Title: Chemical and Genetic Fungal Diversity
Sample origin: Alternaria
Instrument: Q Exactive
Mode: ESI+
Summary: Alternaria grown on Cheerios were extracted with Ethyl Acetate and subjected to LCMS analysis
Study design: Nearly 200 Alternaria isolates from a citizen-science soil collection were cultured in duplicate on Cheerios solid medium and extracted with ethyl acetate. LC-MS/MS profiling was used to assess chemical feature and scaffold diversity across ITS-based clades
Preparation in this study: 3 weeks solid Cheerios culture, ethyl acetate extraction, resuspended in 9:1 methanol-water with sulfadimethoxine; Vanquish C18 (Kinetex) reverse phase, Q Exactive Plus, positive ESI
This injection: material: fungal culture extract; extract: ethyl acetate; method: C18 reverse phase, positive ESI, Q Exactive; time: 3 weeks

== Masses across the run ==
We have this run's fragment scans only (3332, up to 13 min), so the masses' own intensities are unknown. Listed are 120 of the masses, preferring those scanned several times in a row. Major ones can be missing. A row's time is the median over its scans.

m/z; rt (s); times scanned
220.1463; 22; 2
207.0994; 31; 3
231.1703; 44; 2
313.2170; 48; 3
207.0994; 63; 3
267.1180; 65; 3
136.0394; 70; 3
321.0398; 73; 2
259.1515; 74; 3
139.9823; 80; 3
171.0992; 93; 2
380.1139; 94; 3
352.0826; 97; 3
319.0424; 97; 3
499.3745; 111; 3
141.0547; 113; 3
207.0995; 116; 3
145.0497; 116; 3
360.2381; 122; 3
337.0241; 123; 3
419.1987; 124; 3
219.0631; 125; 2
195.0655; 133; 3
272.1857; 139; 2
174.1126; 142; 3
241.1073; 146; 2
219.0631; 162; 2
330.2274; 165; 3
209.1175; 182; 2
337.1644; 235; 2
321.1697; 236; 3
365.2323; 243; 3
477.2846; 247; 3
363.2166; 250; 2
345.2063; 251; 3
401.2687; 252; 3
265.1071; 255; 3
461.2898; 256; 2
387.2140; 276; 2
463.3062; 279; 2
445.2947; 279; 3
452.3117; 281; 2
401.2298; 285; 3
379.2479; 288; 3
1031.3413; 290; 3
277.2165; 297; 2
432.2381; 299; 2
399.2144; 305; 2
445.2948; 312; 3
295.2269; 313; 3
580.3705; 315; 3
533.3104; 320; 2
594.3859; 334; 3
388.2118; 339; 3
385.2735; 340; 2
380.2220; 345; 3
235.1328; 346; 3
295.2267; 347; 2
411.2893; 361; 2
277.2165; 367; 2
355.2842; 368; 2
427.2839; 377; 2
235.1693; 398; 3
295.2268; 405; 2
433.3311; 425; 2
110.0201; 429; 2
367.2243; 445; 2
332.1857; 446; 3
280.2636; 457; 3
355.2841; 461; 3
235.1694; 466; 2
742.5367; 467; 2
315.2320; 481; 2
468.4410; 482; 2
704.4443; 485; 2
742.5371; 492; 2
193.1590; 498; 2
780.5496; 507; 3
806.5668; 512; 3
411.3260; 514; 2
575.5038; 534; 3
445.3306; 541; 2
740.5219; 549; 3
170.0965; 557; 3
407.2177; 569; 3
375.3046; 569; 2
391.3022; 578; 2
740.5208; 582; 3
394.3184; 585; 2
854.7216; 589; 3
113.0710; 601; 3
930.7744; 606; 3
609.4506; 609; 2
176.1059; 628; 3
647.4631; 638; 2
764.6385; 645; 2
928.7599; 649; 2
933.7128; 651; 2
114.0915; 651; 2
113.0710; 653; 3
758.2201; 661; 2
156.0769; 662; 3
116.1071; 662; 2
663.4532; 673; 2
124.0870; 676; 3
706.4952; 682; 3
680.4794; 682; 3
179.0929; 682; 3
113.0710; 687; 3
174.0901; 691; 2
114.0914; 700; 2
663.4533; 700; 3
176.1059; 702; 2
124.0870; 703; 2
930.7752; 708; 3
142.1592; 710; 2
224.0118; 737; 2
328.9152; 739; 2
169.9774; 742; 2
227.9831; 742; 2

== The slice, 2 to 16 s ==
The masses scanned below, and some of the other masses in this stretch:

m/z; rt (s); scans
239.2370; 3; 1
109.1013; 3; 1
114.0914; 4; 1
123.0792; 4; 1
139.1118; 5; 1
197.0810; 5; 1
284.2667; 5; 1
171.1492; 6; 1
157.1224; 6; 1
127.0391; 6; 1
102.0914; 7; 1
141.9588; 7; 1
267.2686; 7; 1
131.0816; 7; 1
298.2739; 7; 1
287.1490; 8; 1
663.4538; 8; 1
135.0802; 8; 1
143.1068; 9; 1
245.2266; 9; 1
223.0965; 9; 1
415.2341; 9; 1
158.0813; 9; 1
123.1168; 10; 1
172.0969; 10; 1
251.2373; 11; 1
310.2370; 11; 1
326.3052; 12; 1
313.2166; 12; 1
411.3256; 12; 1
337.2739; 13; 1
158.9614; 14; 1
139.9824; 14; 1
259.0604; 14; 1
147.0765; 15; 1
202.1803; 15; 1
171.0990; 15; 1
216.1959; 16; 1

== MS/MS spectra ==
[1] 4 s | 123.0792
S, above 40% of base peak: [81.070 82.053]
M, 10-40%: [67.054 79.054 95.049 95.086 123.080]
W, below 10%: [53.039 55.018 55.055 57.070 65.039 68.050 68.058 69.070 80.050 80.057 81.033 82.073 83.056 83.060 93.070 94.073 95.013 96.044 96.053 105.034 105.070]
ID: Ion formula C8H11O+; adduct and structure open.
Fragment ions: 55.018 C3H3O+ | 55.055 C4H7+ | 67.054 C5H7+ | 79.054 C6H7+ | 81.070 C6H9+ | 95.049 C6H7O+ | 95.086 C7H11+ | 123.080 C8H11O+ (precursor)

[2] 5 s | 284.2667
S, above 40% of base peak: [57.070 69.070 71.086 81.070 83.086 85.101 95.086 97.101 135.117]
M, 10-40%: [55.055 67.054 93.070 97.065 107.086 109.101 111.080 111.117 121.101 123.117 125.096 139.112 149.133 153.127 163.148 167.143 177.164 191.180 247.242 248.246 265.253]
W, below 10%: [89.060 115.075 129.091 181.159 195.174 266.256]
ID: Fragments with one fitting formula: 83.086 C6H11+, 81.070 C6H9+, 71.086 C5H11+, 69.070 C5H9+, 67.054 C5H7+, 57.070 C4H9+, 55.055 C4H7+. Formula: undetermined. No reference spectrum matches.

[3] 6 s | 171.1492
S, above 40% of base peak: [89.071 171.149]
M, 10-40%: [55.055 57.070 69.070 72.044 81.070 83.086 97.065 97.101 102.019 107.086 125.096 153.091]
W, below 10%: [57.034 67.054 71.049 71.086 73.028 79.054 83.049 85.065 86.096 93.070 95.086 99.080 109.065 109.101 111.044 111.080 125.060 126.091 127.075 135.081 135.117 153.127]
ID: Ion C9H19N2O+, likely [M+H]+ of C9H18N2O; structure open.
Fragment ions: 55.055 C4H7+ | 57.034 C3H5O+ | 57.070 C4H9+ | 67.054 C5H7+ | 69.070 C5H9+ | 71.049 C4H7O+ | 71.086 C5H11+ | 72.044 C3H6NO+ | 79.054 C6H7+ | 81.070 C6H9+ | 83.049 C5H7O+ | 83.086 C6H11+ | 85.065 C5H9O+ | 86.096 C5H12N+ | 89.071 C3H9N2O+ | 93.070 C7H9+ | 95.086 C7H11+ | 97.065 C6H9O+ | 97.101 C7H13+ | 99.080 C6H11O+ | 107.086 C8H11+ | 109.101 C8H13+ | 111.080 C7H11O+ | 125.096 C8H13O+ | 126.091 C7H12NO+ | 171.149 C9H19N2O+ (precursor)

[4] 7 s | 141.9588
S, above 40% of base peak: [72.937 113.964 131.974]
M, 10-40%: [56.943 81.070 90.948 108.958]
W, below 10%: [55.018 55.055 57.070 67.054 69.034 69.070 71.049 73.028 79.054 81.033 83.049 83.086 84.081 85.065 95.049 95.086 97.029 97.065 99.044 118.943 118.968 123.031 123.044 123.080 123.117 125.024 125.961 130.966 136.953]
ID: Reads as inorganic or metal-containing ion.

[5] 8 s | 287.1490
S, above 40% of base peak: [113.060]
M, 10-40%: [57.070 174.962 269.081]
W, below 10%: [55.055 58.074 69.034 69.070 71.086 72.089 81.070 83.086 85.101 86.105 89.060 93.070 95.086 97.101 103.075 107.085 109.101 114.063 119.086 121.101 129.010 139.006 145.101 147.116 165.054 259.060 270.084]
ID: Tentatively C=C(C)C(=O)OCCOCCOCCOC(=O)C(=C)C (C14H22O6, [M+H]+).
Fragment ions: 57.070 C4H9+ | 69.034 C4H5O+ | 71.086 C5H11+ | 113.060 C6H9O2+
Ranked candidates for C14H22O6 [M+H]+: C=C(C)C(=O)OCCOCCOCCOC(=O)C(=C)C (55%) | not listed (45%)

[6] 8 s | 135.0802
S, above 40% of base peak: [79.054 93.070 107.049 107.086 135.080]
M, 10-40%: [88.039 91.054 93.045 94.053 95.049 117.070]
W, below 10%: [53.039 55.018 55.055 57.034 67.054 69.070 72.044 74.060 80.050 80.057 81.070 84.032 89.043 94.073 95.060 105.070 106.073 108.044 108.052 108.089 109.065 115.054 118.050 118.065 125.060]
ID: Ion formula C9H11O+; adduct and structure open. This scan alone may not settle the call.
Fragment ions: 55.018 C3H3O+ | 67.054 C5H7+ | 79.054 C6H7+ | 81.070 C6H9+ | 91.054 C7H7+ | 93.070 C7H9+ | 95.049 C6H7O+ | 105.070 C8H9+ | 107.049 C7H7O+ | 107.086 C8H11+ | 109.065 C7H9O+ | 117.070 C9H9+ | 135.080 C9H11O+ (precursor)

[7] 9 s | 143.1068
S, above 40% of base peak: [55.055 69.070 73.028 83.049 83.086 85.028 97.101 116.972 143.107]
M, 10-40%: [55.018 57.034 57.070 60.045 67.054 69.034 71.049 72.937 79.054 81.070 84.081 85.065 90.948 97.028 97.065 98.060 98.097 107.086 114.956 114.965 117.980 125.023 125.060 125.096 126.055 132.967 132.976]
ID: Neutral losses: H2O to 125.096, CH2O2 to 97.101, C2H6O to 97.065, C2H4O2 to 83.086. Fragments with one fitting formula: 125.096 C8H13O+, 98.097 C6H12N+, 98.060 C5H8NO+, 97.101 C7H13+, 97.065 C6H9O+, 85.065 C5H9O+, 85.028 C4H5O2+, 84.081 C5H10N+, 83.086 C6H11+, 83.049 C5H7O+, 81.070 C6H9+, 73.028 C3H5O2+, 71.049 C4H7O+, 69.070 C5H9+, 69.034 C4H5O+, 67.054 C5H7+, 57.070 C4H9+, 57.034 C3H5O+, 55.055 C4H7+, 55.018 C3H3O+. Commonly read as 84.081 (lysine or pipecolate immonium), though other structures fit. Formula: undetermined. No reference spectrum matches.

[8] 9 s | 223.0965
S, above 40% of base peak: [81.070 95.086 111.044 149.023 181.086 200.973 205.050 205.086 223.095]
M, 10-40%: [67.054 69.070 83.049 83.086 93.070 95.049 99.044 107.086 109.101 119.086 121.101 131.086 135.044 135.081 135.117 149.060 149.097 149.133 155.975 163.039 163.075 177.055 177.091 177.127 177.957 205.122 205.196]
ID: Neutral losses: H2O to 205.086, C2H2O to 181.086, CH2O2 to 177.091, C2H6O to 177.055. Fragments with one fitting formula: 149.097 C10H13O+, 135.117 C10H15+, 135.081 C9H11O+, 131.086 C10H11+, 119.086 C9H11+, 111.044 C6H7O2+, 109.101 C8H13+, 107.086 C8H11+, 99.044 C5H7O2+, 95.086 C7H11+, 95.049 C6H7O+, 93.070 C7H9+, 83.086 C6H11+, 83.049 C5H7O+, 81.070 C6H9+, 69.070 C5H9+, 67.054 C5H7+. Formula: undetermined. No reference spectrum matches.

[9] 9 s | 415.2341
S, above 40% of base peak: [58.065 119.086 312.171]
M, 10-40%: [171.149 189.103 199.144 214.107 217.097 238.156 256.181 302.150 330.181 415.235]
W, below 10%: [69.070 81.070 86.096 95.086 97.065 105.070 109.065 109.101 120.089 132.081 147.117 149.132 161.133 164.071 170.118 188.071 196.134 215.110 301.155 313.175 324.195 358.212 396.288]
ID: [M+H]+ of C22H30N4O4; a weak lead is Tentoxin, CC(C)CC1NC(=O)C(C)N(C)C(=O)CNC(=O)C(=Cc2ccccc2)N(C)C1=O or something close to it. Class: Carboxylic acids and derivatives.
Fragment ions: 58.065 C3H8N+ | 69.070 C5H9+ | 81.070 C6H9+ | 86.096 C5H12N+ | 95.086 C7H11+ | 97.065 C6H9O+ | 105.070 C8H9+ | 109.101 C8H13+ | 119.086 C9H11+ | 132.081 C9H10N+ | 149.132 C11H17+ | 161.133 C12H17+ | 164.071 C9H10NO2+ | 170.118 C9H16NO2+ | 171.149 C9H19N2O+ | 188.071 C11H10NO2+ | 189.103 C11H13N2O+ | 196.134 C11H18NO2+ | 199.144 C10H19N2O2+ | 214.107 C10H16NO4+ | 217.097 C12H13N2O2+ | 238.156 C12H20N3O2+ | 256.181 C16H22N3+ | 302.150 C16H20N3O3+ | 312.171 C18H22N3O2+ | 330.181 C18H24N3O3+ | 358.212 C20H28N3O3+ | 415.235 C22H31N4O4+ (precursor)

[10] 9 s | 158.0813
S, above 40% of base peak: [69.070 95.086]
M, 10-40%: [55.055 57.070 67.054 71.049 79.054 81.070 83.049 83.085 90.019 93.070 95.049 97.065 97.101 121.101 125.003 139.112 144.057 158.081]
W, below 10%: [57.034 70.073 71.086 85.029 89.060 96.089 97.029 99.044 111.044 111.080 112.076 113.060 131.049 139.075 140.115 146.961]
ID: Ion C7H12NO3+, likely [M+H]+ of C7H11NO3; structure open.
Fragment ions: 55.055 C4H7+ | 57.034 C3H5O+ | 57.070 C4H9+ | 67.054 C5H7+ | 69.070 C5H9+ | 71.049 C4H7O+ | 71.086 C5H11+ | 79.054 C6H7+ | 81.070 C6H9+ | 83.049 C5H7O+ | 83.085 C6H11+ | 85.029 C4H5O2+ | 89.060 C4H9O2+ | 90.019 C2H4NO3+ | 95.049 C6H7O+ | 97.029 C5H5O2+ | 97.065 C6H9O+ | 99.044 C5H7O2+ | 111.044 C6H7O2+ | 112.076 C6H10NO+ | 113.060 C6H9O2+ | 158.081 C7H12NO3+ (precursor)

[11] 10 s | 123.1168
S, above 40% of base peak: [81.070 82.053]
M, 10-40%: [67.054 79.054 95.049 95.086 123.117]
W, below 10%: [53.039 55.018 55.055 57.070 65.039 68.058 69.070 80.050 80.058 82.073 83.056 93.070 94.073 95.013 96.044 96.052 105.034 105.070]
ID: Ion formula C9H15+; adduct and structure open.
Fragment ions: 55.055 C4H7+ | 67.054 C5H7+ | 79.054 C6H7+ | 81.070 C6H9+ | 95.086 C7H11+ | 123.117 C9H15+ (precursor)

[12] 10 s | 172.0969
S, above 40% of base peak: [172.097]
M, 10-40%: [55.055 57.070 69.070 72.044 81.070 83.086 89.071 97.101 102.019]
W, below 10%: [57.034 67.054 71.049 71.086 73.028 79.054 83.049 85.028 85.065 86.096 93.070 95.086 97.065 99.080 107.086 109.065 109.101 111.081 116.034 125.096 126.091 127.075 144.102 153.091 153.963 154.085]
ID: Ion C8H14NO3+, likely [M+H]+ of C8H13NO3; structure open.
Fragment ions: 55.055 C4H7+ | 57.034 C3H5O+ | 57.070 C4H9+ | 67.054 C5H7+ | 69.070 C5H9+ | 71.049 C4H7O+ | 71.086 C5H11+ | 72.044 C3H6NO+ | 73.028 C3H5O2+ | 79.054 C6H7+ | 81.070 C6H9+ | 83.049 C5H7O+ | 83.086 C6H11+ | 85.028 C4H5O2+ | 85.065 C5H9O+ | 86.096 C5H12N+ | 93.070 C7H9+ | 95.086 C7H11+ | 97.065 C6H9O+ | 97.101 C7H13+ | 99.080 C6H11O+ | 102.019 C3H4NO3+ | 109.065 C7H9O+ | 111.081 C7H11O+ | 116.034 C4H6NO3+ | 126.091 C7H12NO+ | 127.075 C7H11O2+ | 144.102 C7H14NO2+ | 154.085 C8H12NO2+ | 172.097 C8H14NO3+ (precursor)

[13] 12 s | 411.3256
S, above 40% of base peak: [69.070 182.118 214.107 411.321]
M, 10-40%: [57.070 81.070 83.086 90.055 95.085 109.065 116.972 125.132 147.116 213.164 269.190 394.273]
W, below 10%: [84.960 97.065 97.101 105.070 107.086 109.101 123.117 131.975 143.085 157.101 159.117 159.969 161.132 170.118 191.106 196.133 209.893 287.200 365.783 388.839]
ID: Fragments with one fitting formula: 170.118 C9H16NO2+, 161.132 C12H17+, 159.117 C12H15+, 147.116 C11H15+, 143.085 C11H11+, 125.132 C9H17+, 123.117 C9H15+, 109.101 C8H13+, 109.065 C7H9O+, 107.086 C8H11+, 105.070 C8H9+, 97.101 C7H13+, 97.065 C6H9O+, 95.085 C7H11+, 90.055 C3H8NO2+, 83.086 C6H11+, 81.070 C6H9+, 69.070 C5H9+, 57.070 C4H9+. Formula: undetermined. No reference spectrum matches.

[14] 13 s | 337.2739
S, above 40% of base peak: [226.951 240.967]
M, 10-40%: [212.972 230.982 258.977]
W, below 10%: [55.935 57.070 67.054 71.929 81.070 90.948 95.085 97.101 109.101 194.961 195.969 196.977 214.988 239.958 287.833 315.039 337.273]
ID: Ion formula C21H37O3+; adduct and structure open. This scan alone may not settle the call. Some main peaks are unassigned, so the spectrum may be mixed.

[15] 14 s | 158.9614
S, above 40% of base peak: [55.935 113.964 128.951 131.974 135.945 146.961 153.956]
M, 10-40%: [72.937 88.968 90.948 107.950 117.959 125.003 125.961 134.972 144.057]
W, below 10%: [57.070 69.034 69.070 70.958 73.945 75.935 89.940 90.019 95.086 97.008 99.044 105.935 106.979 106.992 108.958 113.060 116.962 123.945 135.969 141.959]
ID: Reads as salt cluster ion.

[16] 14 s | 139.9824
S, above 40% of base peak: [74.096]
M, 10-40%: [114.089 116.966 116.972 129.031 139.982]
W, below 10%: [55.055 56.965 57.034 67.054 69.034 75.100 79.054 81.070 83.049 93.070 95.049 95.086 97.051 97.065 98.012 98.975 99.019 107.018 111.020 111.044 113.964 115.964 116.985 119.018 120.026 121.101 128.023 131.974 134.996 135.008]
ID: Reads as inorganic or metal-containing ion. This scan alone may not settle the call.

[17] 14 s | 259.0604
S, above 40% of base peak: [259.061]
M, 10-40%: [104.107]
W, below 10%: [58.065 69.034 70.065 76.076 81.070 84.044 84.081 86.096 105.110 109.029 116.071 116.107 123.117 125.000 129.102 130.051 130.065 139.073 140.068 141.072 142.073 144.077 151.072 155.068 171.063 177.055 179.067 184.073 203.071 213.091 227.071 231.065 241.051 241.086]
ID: Neutral losses: CO to 231.065. Fragments with one fitting formula: 144.077 C5H10N3O2+, 116.071 C5H10NO2+, 109.029 C6H5O2+, 104.107 C5H14NO+, 84.081 C5H10N+, 84.044 C4H6NO+, 70.065 C4H8N+, 58.065 C3H8N+. Commonly read as 104.107 (choline), though other structures fit. Formula: undetermined. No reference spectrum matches.

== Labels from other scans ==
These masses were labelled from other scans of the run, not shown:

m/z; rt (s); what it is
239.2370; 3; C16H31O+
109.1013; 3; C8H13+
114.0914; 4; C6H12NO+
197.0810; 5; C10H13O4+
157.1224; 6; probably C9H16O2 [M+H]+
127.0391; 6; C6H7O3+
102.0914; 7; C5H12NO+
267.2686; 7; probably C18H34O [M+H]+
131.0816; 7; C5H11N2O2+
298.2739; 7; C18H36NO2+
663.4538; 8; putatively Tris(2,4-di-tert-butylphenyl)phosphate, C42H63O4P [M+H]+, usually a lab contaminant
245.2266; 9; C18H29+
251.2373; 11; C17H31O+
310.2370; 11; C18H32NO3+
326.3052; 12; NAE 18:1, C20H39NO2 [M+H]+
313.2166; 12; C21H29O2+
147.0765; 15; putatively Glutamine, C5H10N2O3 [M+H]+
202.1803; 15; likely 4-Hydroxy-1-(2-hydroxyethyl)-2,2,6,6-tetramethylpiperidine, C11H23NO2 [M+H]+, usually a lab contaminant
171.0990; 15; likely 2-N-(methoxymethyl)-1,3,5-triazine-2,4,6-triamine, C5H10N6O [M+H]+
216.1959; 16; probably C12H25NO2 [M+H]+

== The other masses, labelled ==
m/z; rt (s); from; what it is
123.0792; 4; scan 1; C8H11O+
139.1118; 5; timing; probably [M+H-H2O]+ of the molecule that gives 157.1224 (C9H16O2)
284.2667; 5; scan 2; unknown
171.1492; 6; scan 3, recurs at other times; probably C9H18N2O [M+H]+ (perhaps background, or a peak's tail)
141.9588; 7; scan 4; probably an inorganic or metal-containing ion
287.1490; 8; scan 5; tentatively C=C(C)C(=O)OCCOCCOCCOC(=O)C(=C)C, C14H22O6 [M+H]+, usually a lab contaminant
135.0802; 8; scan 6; probably C9H11O+
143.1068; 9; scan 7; unknown
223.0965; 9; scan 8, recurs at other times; unknown (perhaps background, or a peak's tail)
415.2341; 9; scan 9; tentatively Tentoxin or an isomer, C22H30N4O4 [M+H]+
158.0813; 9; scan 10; probably C7H11NO3 [M+H]+
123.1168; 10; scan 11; C9H15+
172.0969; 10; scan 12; probably C8H13NO3 [M+H]+
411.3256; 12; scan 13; unknown
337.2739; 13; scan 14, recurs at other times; probably C21H37O3+ (the spectrum may be mixed) (perhaps background, or a peak's tail)
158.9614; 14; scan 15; probably a salt cluster ion
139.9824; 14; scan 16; probably an inorganic or metal-containing ion
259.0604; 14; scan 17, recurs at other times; unknown (perhaps background, or a peak's tail)

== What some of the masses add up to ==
- At 6 s, 2 masses probably come from one molecule, C9H16O2: 157.1224 [M+H]+ and 139.1118 [M+H-H2O]+.